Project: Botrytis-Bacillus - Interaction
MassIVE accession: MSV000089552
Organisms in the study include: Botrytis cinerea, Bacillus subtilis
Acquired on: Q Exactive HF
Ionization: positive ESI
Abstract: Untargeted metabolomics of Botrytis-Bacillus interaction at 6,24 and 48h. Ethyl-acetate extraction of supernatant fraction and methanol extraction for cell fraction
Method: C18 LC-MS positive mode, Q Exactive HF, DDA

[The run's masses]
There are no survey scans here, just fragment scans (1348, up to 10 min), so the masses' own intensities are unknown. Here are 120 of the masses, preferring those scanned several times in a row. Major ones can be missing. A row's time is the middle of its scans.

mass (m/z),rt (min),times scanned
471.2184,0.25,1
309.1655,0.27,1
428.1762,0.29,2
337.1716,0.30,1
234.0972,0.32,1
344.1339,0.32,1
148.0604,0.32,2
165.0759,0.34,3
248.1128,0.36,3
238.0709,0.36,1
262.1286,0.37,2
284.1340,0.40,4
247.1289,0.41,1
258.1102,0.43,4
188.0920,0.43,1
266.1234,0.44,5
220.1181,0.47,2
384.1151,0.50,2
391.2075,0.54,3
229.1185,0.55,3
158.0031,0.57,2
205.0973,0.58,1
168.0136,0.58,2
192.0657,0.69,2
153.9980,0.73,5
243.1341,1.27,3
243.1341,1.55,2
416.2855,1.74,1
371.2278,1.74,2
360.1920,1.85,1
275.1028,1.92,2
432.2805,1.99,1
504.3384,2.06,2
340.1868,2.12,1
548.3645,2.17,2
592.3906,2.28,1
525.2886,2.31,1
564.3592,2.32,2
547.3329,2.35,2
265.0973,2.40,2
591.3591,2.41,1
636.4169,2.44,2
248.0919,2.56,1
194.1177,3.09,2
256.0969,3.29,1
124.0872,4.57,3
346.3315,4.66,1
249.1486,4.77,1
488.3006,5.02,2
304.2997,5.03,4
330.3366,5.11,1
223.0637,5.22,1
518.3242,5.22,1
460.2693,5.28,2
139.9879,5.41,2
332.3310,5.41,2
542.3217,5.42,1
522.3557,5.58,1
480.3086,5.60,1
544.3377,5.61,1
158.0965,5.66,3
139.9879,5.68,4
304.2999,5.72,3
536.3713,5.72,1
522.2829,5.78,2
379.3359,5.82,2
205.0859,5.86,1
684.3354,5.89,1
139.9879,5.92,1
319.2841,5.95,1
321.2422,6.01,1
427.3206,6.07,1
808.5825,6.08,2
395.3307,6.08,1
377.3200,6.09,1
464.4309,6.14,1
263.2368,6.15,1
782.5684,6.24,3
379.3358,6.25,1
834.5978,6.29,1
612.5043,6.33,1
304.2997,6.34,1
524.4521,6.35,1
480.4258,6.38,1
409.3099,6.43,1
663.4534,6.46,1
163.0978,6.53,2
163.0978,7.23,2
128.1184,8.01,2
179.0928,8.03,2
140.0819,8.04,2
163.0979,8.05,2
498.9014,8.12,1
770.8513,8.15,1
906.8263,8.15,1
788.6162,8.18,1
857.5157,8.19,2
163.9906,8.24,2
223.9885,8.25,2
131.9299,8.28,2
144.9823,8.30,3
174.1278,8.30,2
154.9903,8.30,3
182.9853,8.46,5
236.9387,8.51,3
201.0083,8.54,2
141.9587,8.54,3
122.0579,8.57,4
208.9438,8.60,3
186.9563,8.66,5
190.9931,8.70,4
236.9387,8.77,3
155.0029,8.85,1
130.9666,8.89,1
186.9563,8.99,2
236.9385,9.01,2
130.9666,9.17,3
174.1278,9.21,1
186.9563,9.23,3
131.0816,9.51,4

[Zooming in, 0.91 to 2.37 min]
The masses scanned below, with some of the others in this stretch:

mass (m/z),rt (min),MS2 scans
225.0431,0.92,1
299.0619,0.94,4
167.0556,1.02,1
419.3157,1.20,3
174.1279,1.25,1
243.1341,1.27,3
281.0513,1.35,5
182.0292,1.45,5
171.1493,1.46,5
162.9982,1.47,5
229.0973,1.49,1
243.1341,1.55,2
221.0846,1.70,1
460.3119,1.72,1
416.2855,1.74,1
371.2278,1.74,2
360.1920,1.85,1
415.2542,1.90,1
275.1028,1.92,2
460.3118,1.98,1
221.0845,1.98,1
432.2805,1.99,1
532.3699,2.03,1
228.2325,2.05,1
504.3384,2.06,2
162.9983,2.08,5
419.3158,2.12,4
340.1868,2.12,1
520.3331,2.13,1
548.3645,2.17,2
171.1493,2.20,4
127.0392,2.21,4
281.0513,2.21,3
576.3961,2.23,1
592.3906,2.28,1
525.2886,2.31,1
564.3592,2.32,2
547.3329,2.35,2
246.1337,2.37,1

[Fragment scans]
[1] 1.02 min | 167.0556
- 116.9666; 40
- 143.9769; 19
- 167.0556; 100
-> Reads as inorganic or metal-containing ion. A better scan would help confirm this.

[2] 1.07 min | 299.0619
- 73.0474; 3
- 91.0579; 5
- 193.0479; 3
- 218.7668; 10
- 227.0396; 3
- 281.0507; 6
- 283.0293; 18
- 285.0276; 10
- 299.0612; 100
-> Reads as metal adduct ion.

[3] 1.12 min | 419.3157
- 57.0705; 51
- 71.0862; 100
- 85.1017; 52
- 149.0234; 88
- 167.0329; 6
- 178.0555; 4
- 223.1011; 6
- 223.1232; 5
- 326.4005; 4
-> C26H43O4+; most likely C26H42O4 as [M+H]+. No structure assigned.
Fragment ions: 149.0234 = C8H5O3+; 85.1017 = C6H13+; 71.0862 = C5H11+; 57.0705 = C4H9+

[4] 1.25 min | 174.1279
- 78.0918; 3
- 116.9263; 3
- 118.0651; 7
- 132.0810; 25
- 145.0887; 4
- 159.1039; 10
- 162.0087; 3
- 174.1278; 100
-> [M+H]+ of C12H15N; a weak lead is 2,2,4-Trimethyl-1,2-dihydroquinoline, CC1=CC(C)(C)Nc2ccccc21 or something close to it.
Possible structures for C12H15N [M+H]+ (probability): 2,2,4-Trimethyl-1,2-dihydroquinoline, CC1=CC(C)(C)Nc2ccccc21 (0.38); not listed (0.62)
Fragment ions: 174.1278 = C12H16N+ precursor; 159.1039 = C11H13N+•; 145.0887 = C10H11N+•; 132.0810 = C9H10N+ (C3H6 lost); 118.0651 = C8H8N+ (C4H8 lost)

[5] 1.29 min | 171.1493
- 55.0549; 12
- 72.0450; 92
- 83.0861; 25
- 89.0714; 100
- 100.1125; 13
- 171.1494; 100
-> C9H19N2O+; most likely C9H18N2O as [M+H]+. No structure assigned.
Possible structures for C9H18N2O [M+H]+ (probability): 3-Cyclohexyl-1,1-dimethylurea, CN(C)C(=O)NC1CCCCC1 (0.28); not listed (0.72)
Fragment ions: 171.1494 = C9H19N2O+ precursor; 100.1125 = C6H14N+ (C3H5NO lost); 89.0714 = C3H9N2O+ (C6H10 lost); 83.0861 = C6H11+ (C3H8N2O lost); 72.0450 = C3H6NO+ (C6H13N lost); 55.0549 = C4H7+

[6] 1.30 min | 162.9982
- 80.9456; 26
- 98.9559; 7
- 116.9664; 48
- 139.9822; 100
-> Reads as inorganic or metal-containing ion.

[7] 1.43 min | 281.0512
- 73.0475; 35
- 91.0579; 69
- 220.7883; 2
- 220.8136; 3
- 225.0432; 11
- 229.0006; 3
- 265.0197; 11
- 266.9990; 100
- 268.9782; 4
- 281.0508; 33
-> Reads as siloxane background ion.

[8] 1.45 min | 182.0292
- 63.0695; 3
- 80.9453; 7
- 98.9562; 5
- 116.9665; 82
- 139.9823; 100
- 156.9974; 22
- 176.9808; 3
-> Reads as inorganic or metal-containing ion.

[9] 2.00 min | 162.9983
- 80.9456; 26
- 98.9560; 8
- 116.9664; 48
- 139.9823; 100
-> Reads as inorganic or metal-containing ion.

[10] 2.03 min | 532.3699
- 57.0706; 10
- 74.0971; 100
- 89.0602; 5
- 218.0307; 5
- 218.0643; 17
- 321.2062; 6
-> Fragments with one fitting formula: 89.0602 C4H9O2+, 74.0971 C4H12N+.

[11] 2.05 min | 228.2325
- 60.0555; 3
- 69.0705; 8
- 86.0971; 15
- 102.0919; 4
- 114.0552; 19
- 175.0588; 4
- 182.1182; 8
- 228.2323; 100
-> Tentative composition C14H30NO+.

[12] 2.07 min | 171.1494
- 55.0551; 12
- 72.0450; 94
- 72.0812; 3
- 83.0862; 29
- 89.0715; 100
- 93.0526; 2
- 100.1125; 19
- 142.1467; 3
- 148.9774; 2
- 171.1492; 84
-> C9H19N2O+; most likely C9H18N2O as [M+H]+. No structure assigned.
Possible structures for C9H18N2O [M+H]+ (probability): 3-Cyclohexyl-1,1-dimethylurea, CN(C)C(=O)NC1CCCCC1 (0.28); not listed (0.72)
Fragment ions: 171.1492 = C9H19N2O+ precursor; 100.1125 = C6H14N+ (C3H5NO lost); 89.0715 = C3H9N2O+ (C6H10 lost); 83.0862 = C6H11+ (C3H8N2O lost); 72.0450 = C3H6NO+ (C6H13N lost); 55.0551 = C4H7+

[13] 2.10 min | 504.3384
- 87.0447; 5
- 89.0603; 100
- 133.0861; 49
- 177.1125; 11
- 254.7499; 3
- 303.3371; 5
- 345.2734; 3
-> [M+NH4]+ of C22H46O11; best candidate, uncertain: CCOCCOCCOCCOCCOCCOCCOCCOCCOCCOCCO.
Possible structures for C22H46O11 [M+NH4]+ (probability): CCOCCOCCOCCOCCOCCOCCOCCOCCOCCOCCO (0.62); OCCOCCOCCOCCOCCCCOCCOCCOCCOCCOCCO (0.03); not listed (0.35)
Fragment ions: 177.1125 = C8H17O4+; 133.0861 = C6H13O3+; 89.0603 = C4H9O2+; 87.0447 = C4H7O2+

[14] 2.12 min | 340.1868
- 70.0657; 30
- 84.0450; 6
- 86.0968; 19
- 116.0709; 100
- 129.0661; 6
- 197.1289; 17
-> [M+H]+ of C16H25N3O5; a weak lead is CCC(C)C(NC(=O)C1CCC(=O)N1)C(=O)N1CCCC1C(=O)O or something close to it.
Fragment ions: 197.1289 = C10H17N2O2+; 129.0661 = C5H9N2O2+; 116.0709 = C5H10NO2+; 86.0968 = C5H12N+; 84.0450 = C4H6NO+; 70.0657 = C4H8N+

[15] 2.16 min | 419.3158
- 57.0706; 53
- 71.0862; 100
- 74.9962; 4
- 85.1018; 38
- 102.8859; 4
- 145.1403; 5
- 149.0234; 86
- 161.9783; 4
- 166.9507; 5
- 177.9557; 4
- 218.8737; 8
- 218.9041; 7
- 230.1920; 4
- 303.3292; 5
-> C26H43O4+; most likely C26H42O4 as [M+H]+. No structure assigned.
Fragment ions: 149.0234 = C8H5O3+; 85.1018 = C6H13+; 71.0862 = C5H11+; 57.0706 = C4H9+

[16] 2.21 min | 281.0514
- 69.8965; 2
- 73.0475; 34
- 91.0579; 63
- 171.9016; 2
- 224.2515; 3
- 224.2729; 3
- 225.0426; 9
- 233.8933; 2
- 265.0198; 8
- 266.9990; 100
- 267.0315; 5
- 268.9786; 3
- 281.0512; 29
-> Reads as siloxane background ion.

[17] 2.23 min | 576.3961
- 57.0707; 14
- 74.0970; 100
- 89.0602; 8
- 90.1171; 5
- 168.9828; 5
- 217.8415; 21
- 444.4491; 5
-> Fragments with one fitting formula: 89.0602 C4H9O2+, 74.0970 C4H12N+.

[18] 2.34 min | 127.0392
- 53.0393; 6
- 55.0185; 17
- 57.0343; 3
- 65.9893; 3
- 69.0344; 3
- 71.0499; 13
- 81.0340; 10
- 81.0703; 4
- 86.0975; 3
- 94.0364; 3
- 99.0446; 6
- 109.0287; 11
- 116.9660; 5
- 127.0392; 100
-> Losses from the precursor: H2O to 109.0287, CO to 99.0446, CH2O2 to 81.0340, C2H2O3 to 53.0393. Fragments with one fitting formula: 109.0287 C6H5O2+, 99.0446 C5H7O2+, 81.0340 C5H5O+.

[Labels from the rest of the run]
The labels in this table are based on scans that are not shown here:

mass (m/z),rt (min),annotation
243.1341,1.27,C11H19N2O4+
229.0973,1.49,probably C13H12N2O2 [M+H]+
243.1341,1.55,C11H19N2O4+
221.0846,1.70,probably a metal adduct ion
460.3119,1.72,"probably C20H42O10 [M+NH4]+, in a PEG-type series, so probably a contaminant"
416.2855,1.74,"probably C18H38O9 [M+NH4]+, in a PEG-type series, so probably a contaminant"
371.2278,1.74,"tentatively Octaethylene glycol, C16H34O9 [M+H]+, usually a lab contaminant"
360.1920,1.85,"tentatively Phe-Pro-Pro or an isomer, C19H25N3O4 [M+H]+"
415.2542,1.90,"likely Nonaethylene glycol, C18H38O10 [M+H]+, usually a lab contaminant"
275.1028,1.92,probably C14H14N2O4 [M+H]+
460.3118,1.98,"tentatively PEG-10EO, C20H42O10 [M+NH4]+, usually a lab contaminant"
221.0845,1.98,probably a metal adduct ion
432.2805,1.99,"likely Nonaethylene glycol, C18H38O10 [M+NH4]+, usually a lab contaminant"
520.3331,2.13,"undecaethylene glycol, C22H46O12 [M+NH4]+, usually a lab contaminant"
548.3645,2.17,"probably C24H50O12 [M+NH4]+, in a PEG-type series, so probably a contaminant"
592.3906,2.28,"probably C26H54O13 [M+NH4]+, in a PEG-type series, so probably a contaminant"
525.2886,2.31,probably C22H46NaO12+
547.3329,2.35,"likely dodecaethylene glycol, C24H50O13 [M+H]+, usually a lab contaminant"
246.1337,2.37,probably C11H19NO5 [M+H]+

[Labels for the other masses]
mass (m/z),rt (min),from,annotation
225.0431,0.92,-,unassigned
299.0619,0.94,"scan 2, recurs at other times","probably a metal adduct ion (perhaps background, or a peak's tail)"
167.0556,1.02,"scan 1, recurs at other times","probably an inorganic or metal-containing ion (perhaps background, or a peak's tail)"
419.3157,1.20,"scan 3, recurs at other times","probably C26H42O4 [M+H]+ (perhaps background, or a peak's tail)"
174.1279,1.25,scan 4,"tentatively 2,2,4-Trimethyl-1,2-dihydroquinoline or an isomer, C12H15N [M+H]+, usually a lab contaminant"
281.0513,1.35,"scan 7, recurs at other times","probably a siloxane background ion (perhaps background, or a peak's tail)"
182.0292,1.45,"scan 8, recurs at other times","probably an inorganic or metal-containing ion (perhaps background, or a peak's tail)"
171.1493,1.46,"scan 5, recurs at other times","probably C9H18N2O [M+H]+ (perhaps background, or a peak's tail)"
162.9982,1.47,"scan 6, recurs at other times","probably an inorganic or metal-containing ion (perhaps background, or a peak's tail)"
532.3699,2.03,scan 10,unassigned
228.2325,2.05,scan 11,tentatively C14H30NO+
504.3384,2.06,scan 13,"tentatively CCOCCOCCOCCOCCOCCOCCOCCOCCOCCOCCO, C22H46O11 [M+NH4]+, usually a lab contaminant"
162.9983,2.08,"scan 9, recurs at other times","probably an inorganic or metal-containing ion (perhaps background, or a peak's tail)"
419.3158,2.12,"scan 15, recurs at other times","probably C26H42O4 [M+H]+ (perhaps background, or a peak's tail)"
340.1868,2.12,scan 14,"tentatively CCC(C)C(NC(=O)C1CCC(=O)N1)C(=O)N1CCCC1C(=O)O or an isomer, C16H25N3O5 [M+H]+"
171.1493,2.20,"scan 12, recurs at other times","probably C9H18N2O [M+H]+ (perhaps background, or a peak's tail)"
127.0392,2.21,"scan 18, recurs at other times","unassigned (perhaps background, or a peak's tail)"
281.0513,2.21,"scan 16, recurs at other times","probably a siloxane background ion (perhaps background, or a peak's tail)"
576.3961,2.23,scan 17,unassigned
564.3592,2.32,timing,"probably [M+NH4]+ of the molecule that gives 547.3329 (likely dodecaethylene glycol), usually a lab contaminant"

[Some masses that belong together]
- At 2.35 min, 2 masses probably come from one molecule, likely dodecaethylene glycol (C24H50O13), usually a lab contaminant: 547.3329 [M+H]+ and 564.3592 [M+NH4]+.